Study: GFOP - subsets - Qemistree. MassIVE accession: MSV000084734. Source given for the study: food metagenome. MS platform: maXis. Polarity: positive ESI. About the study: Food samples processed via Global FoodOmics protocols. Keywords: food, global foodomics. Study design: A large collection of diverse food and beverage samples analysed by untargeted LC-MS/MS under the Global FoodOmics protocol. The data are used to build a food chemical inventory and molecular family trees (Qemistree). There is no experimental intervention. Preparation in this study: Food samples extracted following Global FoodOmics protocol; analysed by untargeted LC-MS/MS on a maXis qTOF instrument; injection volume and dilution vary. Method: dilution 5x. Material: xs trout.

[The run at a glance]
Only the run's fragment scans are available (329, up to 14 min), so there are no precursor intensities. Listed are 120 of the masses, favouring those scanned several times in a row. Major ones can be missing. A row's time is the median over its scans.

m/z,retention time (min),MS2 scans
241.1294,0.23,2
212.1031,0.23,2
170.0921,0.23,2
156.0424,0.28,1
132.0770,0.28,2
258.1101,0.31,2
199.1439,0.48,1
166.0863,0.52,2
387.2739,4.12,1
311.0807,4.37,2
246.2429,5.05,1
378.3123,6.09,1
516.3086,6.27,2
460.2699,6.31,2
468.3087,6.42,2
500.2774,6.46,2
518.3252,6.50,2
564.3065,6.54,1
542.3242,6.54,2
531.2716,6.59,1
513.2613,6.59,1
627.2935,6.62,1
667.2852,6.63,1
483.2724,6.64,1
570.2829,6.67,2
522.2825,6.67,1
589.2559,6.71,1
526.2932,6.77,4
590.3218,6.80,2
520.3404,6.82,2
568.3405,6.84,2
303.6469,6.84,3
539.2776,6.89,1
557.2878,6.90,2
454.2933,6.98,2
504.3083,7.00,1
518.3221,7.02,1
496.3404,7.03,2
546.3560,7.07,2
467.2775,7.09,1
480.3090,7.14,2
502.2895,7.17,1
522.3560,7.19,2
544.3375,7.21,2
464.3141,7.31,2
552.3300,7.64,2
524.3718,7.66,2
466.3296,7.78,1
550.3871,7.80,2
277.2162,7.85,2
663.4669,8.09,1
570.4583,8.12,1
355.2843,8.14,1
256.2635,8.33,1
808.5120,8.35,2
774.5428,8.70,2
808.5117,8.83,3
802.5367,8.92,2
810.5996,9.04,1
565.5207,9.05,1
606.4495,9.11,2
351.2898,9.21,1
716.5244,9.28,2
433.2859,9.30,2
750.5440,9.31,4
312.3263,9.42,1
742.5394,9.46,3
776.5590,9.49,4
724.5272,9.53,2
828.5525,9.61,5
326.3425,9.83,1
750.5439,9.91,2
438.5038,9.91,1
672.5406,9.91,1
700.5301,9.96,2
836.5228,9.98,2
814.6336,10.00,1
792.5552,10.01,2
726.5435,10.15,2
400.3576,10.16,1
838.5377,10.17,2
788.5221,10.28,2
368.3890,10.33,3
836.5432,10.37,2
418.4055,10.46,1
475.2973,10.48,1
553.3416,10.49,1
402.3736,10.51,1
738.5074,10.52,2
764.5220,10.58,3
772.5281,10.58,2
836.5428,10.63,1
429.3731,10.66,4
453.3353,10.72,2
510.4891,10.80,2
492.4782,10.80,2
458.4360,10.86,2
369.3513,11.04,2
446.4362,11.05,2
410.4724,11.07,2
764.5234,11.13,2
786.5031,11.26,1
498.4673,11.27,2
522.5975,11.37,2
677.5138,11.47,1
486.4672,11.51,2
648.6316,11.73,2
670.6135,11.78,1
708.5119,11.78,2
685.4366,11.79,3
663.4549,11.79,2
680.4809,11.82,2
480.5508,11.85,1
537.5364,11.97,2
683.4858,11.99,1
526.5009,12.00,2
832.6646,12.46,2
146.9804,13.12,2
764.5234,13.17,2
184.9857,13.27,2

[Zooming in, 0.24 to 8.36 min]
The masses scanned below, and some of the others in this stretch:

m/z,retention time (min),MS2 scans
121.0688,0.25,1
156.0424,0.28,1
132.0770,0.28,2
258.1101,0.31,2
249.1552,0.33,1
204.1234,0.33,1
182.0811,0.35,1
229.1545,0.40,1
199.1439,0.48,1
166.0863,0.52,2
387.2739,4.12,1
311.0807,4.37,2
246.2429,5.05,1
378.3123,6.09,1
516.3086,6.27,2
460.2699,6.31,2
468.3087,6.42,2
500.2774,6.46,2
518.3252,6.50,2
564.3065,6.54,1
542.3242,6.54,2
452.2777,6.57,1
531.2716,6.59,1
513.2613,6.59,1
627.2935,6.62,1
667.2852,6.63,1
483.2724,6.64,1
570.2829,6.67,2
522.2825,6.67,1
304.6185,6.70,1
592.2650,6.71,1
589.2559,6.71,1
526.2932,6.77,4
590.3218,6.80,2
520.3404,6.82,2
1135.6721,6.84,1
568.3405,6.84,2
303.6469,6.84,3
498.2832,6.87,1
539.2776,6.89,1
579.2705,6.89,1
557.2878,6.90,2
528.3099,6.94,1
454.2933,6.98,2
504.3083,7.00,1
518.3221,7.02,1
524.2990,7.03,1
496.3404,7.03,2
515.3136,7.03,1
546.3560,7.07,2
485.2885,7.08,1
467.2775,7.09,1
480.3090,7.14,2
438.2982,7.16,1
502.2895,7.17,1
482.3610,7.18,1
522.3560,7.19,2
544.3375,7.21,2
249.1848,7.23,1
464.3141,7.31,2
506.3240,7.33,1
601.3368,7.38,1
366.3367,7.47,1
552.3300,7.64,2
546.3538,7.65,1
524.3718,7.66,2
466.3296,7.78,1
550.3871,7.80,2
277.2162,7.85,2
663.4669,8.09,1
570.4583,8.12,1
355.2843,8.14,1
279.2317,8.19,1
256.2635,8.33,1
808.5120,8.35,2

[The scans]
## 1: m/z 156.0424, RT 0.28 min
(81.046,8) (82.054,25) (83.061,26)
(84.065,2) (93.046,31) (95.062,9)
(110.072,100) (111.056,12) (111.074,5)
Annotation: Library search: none. Formula: undetermined. Fragments with one fitting formula: 93.046 C5H5N2+.

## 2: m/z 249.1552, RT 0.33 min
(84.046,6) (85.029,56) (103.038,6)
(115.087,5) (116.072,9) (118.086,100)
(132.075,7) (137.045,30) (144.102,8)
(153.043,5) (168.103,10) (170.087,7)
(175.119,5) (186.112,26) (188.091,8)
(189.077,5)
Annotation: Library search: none. Formula: undetermined. Fragments with one fitting formula: 144.102 C7H14NO2+, 118.086 C5H12NO2+, 115.087 C5H11N2O+.

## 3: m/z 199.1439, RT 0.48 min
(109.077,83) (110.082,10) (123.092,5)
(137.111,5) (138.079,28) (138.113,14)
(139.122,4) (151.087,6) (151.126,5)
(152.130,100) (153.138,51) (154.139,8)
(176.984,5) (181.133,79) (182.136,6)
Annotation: Ion formula probably C10H19N2O2+. A better scan would help confirm this. (p = 0.75).
Fragment ions: 109.077 C6H9N2+ loss of C4H10O2; 123.092 C7H11N2+ loss of C3H8O2; 138.079 C7H10N2O+•; 151.087 C8H11N2O+; 153.138 C9H17N2+ loss of CH2O2

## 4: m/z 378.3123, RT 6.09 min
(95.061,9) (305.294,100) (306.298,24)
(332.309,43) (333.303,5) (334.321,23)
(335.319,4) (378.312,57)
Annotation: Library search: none. Formula: undetermined. Precursor loses CH2O2 to 332.309. Fragments with one fitting formula: 95.061 C5H7N2+.

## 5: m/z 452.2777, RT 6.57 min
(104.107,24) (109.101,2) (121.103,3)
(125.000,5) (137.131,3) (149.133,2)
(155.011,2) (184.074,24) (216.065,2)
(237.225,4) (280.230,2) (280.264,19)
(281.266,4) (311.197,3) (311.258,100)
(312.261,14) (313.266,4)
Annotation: Composition C21H43NO7P+; not identified further. A better scan would help confirm this.

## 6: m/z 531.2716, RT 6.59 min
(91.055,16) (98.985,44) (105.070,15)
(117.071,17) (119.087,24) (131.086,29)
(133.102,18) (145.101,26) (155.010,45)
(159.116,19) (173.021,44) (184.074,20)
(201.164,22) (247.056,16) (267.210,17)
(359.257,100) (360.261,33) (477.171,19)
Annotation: Composition C26H44O9P+; not identified further. (p = 0.99).
Fragment ions: 91.055 C7H7+; 98.985 H4O4P+; 105.070 C8H9+; 117.071 C9H9+; 119.087 C9H11+; 131.086 C10H11+; 133.102 C10H13+; 155.010 C3H8O5P+; 173.021 C3H10O6P+; 201.164 C15H21+; 267.210 C13H32O3P+

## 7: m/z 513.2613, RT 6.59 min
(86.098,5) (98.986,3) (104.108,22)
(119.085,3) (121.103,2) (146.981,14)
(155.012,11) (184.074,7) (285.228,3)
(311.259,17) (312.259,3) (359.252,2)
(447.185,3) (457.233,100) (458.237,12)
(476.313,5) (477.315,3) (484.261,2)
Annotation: Composition C26H42O8P+; not identified further. Another ion of the same compound would help confirm this.

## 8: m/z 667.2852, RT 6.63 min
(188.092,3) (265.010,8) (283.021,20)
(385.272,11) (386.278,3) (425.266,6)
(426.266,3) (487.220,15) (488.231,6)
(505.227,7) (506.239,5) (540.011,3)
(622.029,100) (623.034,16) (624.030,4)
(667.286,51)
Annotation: Composition C31H49NaO12P+; not identified further. Some main peaks are unassigned, so the spectrum may be mixed.

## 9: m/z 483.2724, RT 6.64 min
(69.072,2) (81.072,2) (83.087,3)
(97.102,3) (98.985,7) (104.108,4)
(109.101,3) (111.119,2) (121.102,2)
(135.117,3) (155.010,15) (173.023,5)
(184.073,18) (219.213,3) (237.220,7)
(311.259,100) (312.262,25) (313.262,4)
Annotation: Tentatively the lipid LPG 16:1 (C22H43O9P, [M+H]+). (p = 0.51).
Fragment ions: 98.985 H4O4P+; 155.010 C3H8O5P+; 311.259 C19H35O3+

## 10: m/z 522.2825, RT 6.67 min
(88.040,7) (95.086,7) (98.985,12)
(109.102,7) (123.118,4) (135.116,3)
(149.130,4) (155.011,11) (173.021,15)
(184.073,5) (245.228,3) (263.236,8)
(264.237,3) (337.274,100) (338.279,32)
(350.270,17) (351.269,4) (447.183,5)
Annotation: Likely the lipid LPS 18:2 (C24H44NO9P, [M+H]+). (p = 0.72).
Fragment ions: 88.040 C3H6NO2+; 95.086 C7H11+; 98.985 H4O4P+; 109.102 C8H13+; 123.118 C9H15+; 155.011 C3H8O5P+; 173.021 C3H10O6P+; 337.274 C21H37O3+; 350.270 C21H36NO3+

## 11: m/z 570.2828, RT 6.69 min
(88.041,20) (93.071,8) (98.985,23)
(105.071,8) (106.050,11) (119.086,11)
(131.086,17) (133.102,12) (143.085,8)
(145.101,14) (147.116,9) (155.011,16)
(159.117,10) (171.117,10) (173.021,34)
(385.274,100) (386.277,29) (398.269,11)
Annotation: LPS 22:6, C28H44NO9P, [M+H]+ (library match).
Fragment ions: 93.071 C7H9+; 98.985 H4O4P+; 105.071 C8H9+; 106.050 C3H8NO3+; 119.086 C9H11+; 131.086 C10H11+; 133.102 C10H13+; 143.085 C11H11+; 145.101 C11H13+; 155.011 C3H8O5P+; 159.117 C12H15+; 171.117 C13H15+; 173.021 C3H10O6P+

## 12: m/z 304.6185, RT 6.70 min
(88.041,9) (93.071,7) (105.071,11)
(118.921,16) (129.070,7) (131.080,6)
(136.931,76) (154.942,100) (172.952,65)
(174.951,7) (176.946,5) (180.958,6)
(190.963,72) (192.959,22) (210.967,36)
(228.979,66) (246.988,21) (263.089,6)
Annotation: Reads as inorganic or metal-containing ion. (p = 0.80)

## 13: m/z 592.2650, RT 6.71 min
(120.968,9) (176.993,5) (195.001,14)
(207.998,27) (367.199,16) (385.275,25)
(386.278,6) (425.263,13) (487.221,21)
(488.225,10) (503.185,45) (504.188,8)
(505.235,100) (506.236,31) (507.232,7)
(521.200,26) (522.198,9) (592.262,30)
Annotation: Appears at about the same time as scan 11, and the two masses fit one molecule, C28H44NO9P, as [M+H]+ there and [M+Na]+ here. Tentatively the lipid LPS 22:6 (C28H44NO9P, [M+Na]+). (p = 0.69).
Fragment ions: 120.968 C2H2O4P+; 176.993 C3H7NaO5P+; 207.998 C3H8NNaO6P+; 385.275 C25H37O3+; 505.235 C25H39NaO7P+ loss of C3H5NO2; 592.262 C28H44NNaO9P+ precursor

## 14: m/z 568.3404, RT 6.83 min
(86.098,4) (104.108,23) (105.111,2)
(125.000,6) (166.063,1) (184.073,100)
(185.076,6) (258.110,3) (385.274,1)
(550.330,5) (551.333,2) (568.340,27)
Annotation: Lipid: LPC 22:6 (C30H50NO7P, [M+H]+).
Fragment ions: 104.108 C5H14NO+; 125.000 C2H6O4P+; 550.330 C30H49NO6P+ loss of H2O; 568.340 C30H51NO7P+ precursor

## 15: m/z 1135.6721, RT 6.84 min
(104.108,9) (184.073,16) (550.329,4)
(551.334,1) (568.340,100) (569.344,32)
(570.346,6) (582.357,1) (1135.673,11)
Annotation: Comes out with scan 14, and together they fit one molecule, C30H50NO7P, as [M+H]+ there and [2M+H]+ here. That would make the ion C60H101N2O14P2+.

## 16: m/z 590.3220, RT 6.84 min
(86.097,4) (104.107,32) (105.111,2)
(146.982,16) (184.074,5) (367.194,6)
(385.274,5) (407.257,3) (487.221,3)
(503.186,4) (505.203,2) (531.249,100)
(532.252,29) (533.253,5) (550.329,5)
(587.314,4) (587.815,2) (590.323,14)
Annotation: Elutes with scan 14, and together they fit one molecule, C30H50NO7P, as [M+H]+ there and [M+Na]+ here. Tentatively the lipid LPC 22:6 (C30H50NO7P, [M+Na]+). (p = 0.62).
Fragment ions: 104.107 C5H14NO+; 146.982 C2H5NaO4P+; 531.249 C27H41NaO7P+ loss of C3H9N

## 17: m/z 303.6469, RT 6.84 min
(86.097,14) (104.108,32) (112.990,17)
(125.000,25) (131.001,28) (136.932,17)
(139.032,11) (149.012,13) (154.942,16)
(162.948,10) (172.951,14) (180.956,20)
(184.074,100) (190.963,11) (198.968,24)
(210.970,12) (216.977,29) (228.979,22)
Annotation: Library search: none. Formula: undetermined. Fragments with one fitting formula: 86.097 C5H12N+.

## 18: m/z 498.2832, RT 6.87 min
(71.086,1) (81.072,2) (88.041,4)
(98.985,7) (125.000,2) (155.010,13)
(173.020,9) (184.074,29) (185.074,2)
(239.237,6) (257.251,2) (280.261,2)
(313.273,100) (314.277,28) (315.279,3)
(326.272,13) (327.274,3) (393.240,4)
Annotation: Composition C22H45NO9P+; not identified further.

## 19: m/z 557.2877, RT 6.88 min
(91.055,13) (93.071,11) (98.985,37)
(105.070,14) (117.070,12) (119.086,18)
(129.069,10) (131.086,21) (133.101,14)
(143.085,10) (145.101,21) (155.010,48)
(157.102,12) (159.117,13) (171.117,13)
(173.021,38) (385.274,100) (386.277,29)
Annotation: Composition C28H46O9P+; not identified further. (p = 0.98). Class: Glycerophospholipids.
Fragment ions: 91.055 C7H7+; 98.985 H4O4P+; 105.070 C8H9+; 117.070 C9H9+; 119.086 C9H11+; 131.086 C10H11+; 133.101 C10H13+; 143.085 C11H11+; 155.010 C3H8O5P+; 157.102 C12H13+; 159.117 C12H15+; 171.117 C13H15+; 173.021 C3H10O6P+

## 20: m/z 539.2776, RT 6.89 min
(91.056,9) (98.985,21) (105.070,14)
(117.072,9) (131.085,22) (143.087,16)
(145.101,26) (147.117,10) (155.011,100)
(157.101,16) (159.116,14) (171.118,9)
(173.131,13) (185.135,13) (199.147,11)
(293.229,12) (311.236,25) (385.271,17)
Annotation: Tentatively the lipid LPG 22:6 (C28H45O9P, [M+H-H2O]+). Another ion of the same compound would help confirm this. (p = 0.55).
Fragment ions: 98.985 H4O4P+; 105.070 C8H9+; 143.087 C11H11+; 145.101 C11H13+; 147.117 C11H15+; 155.011 C3H8O5P+; 157.101 C12H13+; 171.118 C13H15+; 293.229 C22H29+; 311.236 C15H36O4P+

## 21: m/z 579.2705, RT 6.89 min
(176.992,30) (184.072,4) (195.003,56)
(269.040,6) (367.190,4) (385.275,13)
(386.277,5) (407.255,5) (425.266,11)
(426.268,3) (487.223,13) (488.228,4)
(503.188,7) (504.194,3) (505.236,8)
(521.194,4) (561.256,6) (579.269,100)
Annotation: Composition C28H45NaO9P+; not identified further. Another ion of the same compound would help confirm this.

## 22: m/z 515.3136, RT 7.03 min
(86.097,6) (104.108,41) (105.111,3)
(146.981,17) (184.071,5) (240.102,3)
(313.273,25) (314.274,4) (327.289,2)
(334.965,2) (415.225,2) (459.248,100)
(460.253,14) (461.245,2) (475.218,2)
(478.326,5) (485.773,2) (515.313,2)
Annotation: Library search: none. Formula: undetermined. Fragments with one fitting formula: 104.108 C5H14NO+, 86.097 C5H12N+.

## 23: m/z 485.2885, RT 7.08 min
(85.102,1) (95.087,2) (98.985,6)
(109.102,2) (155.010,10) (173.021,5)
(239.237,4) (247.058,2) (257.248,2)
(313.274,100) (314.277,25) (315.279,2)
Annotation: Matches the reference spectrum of LPG 16:0: C22H45O9P, ion [M+H]+. Branching and the place of the chain on the backbone are not determined.
Fragment ions: 109.102 C8H13+; 173.021 C3H10O6P+; 247.058 C6H16O8P+; 257.248 C16H33O2+; 313.274 C19H37O3+

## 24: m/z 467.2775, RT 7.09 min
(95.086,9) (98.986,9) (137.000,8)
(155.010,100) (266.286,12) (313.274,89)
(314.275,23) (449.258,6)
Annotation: Elutes with scan 23, and the two masses fit one molecule, C22H45O9P, as [M+H]+ there and [M+H-H2O]+ here. The ion is then C22H44O8P+.

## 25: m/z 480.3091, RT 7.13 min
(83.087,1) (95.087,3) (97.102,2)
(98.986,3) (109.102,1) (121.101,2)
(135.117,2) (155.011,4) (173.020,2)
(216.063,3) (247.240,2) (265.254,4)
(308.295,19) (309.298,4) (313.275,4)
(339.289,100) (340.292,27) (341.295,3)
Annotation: Lipid: LPE 18:1 (C23H46NO7P, [M+H]+).
Fragment ions: 155.011 C3H8O5P+; 308.295 C20H38NO+; 339.289 C21H39O3+

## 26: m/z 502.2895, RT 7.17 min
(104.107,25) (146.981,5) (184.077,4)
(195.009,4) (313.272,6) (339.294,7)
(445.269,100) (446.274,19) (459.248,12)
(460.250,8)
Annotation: Comes out with scan 25, and together they fit one molecule, C23H46NO7P, as [M+H]+ there and [M+Na]+ here. So this ion is probably C23H46NNaO7P+.
Fragment ions: 104.107 C5H14NO+; 146.981 C2H5NaO4P+; 445.269 C21H43NaO6P+ loss of C2H3NO; 459.248 C21H41NaO7P+ loss of C2H5N

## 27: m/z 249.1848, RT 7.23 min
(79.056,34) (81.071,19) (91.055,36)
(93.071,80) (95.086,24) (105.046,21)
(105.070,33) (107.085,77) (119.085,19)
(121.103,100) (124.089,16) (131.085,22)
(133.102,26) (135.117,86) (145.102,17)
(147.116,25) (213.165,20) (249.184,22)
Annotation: Composition C16H25O2+; not identified further. (p = 1.00).
Fragment ions: 81.071 C6H9+; 91.055 C7H7+; 93.071 C7H9+; 95.086 C7H11+; 105.070 C8H9+; 107.085 C8H11+; 119.085 C9H11+; 131.085 C10H11+; 133.102 C10H13+; 135.117 C10H15+; 145.102 C11H13+; 213.165 C16H21+ loss of 2 H2O; 249.184 C16H25O2+ precursor

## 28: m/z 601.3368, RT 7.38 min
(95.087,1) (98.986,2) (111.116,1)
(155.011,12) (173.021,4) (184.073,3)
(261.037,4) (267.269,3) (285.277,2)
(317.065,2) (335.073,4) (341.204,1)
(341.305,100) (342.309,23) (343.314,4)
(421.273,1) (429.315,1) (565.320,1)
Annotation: Likely the lipid LPI 18:0 (C27H53O12P, [M+H]+). (p = 0.78).
Fragment ions: 155.011 C3H8O5P+; 341.305 C21H41O3+

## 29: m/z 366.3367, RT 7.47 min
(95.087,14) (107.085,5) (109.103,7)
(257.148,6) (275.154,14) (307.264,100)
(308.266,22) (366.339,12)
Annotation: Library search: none. Tentative formulas, best first: C23H44NO2+, score 0.10. Precursor loses C3H9N to 307.264.

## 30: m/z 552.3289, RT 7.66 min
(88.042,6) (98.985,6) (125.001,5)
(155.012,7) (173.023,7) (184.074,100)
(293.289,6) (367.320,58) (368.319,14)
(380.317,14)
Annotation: Tentatively the lipid LPS 20:1 (C26H50NO9P, [M+H]+). (p = 0.64).
Fragment ions: 98.985 H4O4P+; 125.001 C2H6O4P+; 155.012 C3H8O5P+; 380.317 C23H42NO3+

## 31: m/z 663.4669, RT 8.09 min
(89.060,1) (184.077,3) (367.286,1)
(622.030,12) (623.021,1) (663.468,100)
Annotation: Ion formula probably C33H68NaO11+. Another ion of the same compound would help confirm this.

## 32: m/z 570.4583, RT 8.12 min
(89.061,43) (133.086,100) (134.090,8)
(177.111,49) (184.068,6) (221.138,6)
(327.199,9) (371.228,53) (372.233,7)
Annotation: Ion C29H64NO9+, likely [M+NH4]+ of C29H60O9; structure open. A better scan would help confirm this. (p = 0.82).
Fragment ions: 133.086 C6H13O3+; 371.228 C16H35O9+
Ranked candidates for C29H60O9 [M+NH4]+: CCCCCCCCCCCC(C)OCCOCCOCCOCCOCCOCCOCCOCCO, p=34%; CCCCCCCCCCCCCOCCOCCOCCOCCOCCOCCOCCOCCO, p=3%; not listed, p=63%

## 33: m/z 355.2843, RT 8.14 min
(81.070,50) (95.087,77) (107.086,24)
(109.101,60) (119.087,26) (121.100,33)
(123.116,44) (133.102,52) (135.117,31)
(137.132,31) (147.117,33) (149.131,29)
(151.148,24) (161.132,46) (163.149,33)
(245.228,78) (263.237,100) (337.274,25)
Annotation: Ion C21H39O4+, likely [M+H]+ of C21H38O4; structure open. (p = 0.94).
Fragment ions: 81.070 C6H9+; 95.087 C7H11+; 107.086 C8H11+; 109.101 C8H13+; 119.087 C9H11+; 123.116 C9H15+; 133.102 C10H13+; 135.117 C10H15+; 137.132 C10H17+; 147.117 C11H15+; 151.148 C11H19+; 161.132 C12H17+; 163.149 C12H19+; 245.228 C18H29+; 263.237 C18H31O+ loss of C3H8O3; 337.274 C21H37O3+ loss of H2O

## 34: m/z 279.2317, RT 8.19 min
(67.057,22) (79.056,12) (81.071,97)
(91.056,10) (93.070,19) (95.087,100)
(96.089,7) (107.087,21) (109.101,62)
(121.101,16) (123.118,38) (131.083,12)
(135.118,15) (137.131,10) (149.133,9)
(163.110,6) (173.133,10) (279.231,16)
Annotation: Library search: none. Formula: undetermined. Fragments with one fitting formula: 149.133 C11H17+, 135.118 C10H15+, 93.070 C7H9+.

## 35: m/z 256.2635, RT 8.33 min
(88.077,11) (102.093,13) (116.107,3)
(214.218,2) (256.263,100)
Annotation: Ion C16H34NO+, likely [M+H]+ of C16H33NO; structure open. A better scan would help confirm this. (p = 0.92).
Fragment ions: 88.077 C4H10NO+; 102.093 C5H12NO+; 116.107 C6H14NO+; 214.218 C13H28NO+ loss of C3H6; 256.263 C16H34NO+ precursor

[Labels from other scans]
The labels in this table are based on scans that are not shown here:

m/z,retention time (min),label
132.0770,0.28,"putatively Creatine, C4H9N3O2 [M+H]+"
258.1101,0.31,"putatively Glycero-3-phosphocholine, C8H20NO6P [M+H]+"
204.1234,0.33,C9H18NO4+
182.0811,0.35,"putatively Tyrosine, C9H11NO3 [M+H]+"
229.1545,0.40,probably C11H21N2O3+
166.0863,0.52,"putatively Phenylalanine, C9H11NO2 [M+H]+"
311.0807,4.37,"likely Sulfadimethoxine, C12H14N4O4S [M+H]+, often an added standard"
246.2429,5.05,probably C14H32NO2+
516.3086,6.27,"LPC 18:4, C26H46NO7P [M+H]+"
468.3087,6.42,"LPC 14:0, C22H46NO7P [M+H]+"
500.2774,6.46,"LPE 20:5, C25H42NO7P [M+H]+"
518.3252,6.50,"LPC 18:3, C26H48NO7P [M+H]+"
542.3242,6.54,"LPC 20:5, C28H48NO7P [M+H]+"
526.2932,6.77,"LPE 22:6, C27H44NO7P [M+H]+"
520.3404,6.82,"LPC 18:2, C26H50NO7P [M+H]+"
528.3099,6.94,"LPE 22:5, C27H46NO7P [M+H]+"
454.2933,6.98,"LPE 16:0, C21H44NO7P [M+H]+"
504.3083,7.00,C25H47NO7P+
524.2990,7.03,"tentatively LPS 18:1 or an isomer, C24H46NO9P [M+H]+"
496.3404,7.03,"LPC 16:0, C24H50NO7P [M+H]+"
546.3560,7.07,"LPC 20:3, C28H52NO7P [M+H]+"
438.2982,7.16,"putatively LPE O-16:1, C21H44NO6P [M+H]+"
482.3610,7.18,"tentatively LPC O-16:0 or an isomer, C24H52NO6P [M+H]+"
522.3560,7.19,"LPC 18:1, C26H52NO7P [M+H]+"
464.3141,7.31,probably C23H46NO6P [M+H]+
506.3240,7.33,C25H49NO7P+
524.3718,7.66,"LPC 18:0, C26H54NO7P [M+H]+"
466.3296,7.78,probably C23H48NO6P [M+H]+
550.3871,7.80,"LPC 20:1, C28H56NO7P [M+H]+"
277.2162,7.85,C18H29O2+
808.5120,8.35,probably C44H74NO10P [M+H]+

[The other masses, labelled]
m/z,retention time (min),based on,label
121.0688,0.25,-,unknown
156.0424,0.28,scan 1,unknown
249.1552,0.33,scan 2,unknown
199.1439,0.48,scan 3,tentatively C10H19N2O2+
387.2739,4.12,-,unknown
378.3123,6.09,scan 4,unknown
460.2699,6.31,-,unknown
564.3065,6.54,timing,probably [M+Na]+ of the molecule that gives 542.3242 (LPC 20:5)
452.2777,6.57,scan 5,probably C21H43NO7P+
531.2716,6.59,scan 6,C26H44O9P+
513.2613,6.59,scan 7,probably C26H42O8P+
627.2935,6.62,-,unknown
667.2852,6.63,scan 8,probably C31H49NaO12P+ (the spectrum may be mixed)
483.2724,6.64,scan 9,"tentatively LPG 16:1, C22H43O9P [M+H]+"
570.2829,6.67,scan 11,"putatively LPS 22:6, C28H44NO9P [M+H]+"
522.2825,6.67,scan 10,"likely LPS 18:2, C24H44NO9P [M+H]+"
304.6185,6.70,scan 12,probably an inorganic or metal-containing ion
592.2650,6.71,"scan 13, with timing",probably [M+Na]+ of the molecule that gives 570.2829 (putatively LPS 22:6)
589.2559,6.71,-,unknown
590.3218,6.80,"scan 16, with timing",probably [M+Na]+ of the molecule that gives 568.3405 (LPC 22:6)
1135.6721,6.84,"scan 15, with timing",probably [2M+H]+ of the molecule that gives 568.3405 (LPC 22:6)
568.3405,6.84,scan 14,"LPC 22:6, C30H50NO7P [M+H]+"
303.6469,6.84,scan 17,unknown
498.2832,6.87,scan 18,probably C22H45NO9P+
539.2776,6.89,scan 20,"tentatively LPG 22:6, C28H45O9P [M+H-H2O]+"
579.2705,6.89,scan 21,probably C28H45NaO9P+
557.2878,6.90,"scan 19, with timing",probably [M+H]+ of the molecule that gives 539.2776 (tentatively LPG 22:6)
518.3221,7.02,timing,probably [M+Na]+ of the molecule that gives 496.3404 (LPC 16:0)
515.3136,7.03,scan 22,unknown
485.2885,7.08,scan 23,"putatively LPG 16:0, C22H45O9P [M+H]+"
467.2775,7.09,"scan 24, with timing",probably [M+H-H2O]+ of the molecule that gives 485.2885 (putatively LPG 16:0)
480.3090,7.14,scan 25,"LPE 18:1, C23H46NO7P [M+H]+"
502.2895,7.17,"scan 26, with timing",probably [M+Na]+ of the molecule that gives 480.3090 (LPE 18:1)
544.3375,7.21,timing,probably [M+Na]+ of the molecule that gives 522.3560 (LPC 18:1)
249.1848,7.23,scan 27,C16H25O2+
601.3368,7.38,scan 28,"likely LPI 18:0, C27H53O12P [M+H]+"
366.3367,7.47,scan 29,unknown
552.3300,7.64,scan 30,"tentatively LPS 20:1, C26H50NO9P [M+H]+"
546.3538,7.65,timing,probably [M+Na]+ of the molecule that gives 524.3718 (LPC 18:0)
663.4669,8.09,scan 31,tentatively C33H68NaO11+
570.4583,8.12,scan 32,probably C29H60O9 [M+NH4]+
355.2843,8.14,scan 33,probably C21H38O4 [M+H]+
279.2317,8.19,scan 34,unknown
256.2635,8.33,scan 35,probably C16H33NO [M+H]+

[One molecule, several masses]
- At 6.54 min, 2 masses probably come from one molecule, LPC 20:5 (C28H48NO7P): 542.3242 [M+H]+ and 564.3065 [M+Na]+.
- At 6.67 min, 2 masses probably come from one molecule, putatively LPS 22:6 (C28H44NO9P): 570.2829 [M+H]+ and 592.2650 [M+Na]+.
- At 6.84 min, 3 masses probably come from one molecule, LPC 22:6 (C30H50NO7P): 568.3405 [M+H]+, 590.3218 [M+Na]+ and 1135.6721 [2M+H]+.
- At 6.89 min, 2 masses probably come from one molecule, tentatively LPG 22:6 (C28H45O9P): 539.2776 [M+H-H2O]+ and 557.2878 [M+H]+.
- At 7.03 min, 2 masses probably come from one molecule, LPC 16:0 (C24H50NO7P): 496.3404 [M+H]+ and 518.3221 [M+Na]+.
- At 7.08 min, 2 masses probably come from one molecule, putatively LPG 16:0 (C22H45O9P): 485.2885 [M+H]+ and 467.2775 [M+H-H2O]+.
- At 7.14 min, 2 masses probably come from one molecule, LPE 18:1 (C23H46NO7P): 480.3090 [M+H]+ and 502.2895 [M+Na]+.
- At 7.19 min, 2 masses probably come from one molecule, LPC 18:1 (C26H52NO7P): 522.3560 [M+H]+ and 544.3375 [M+Na]+.
- At 7.66 min, 2 masses probably come from one molecule, LPC 18:0 (C26H54NO7P): 524.3718 [M+H]+ and 546.3538 [M+Na]+.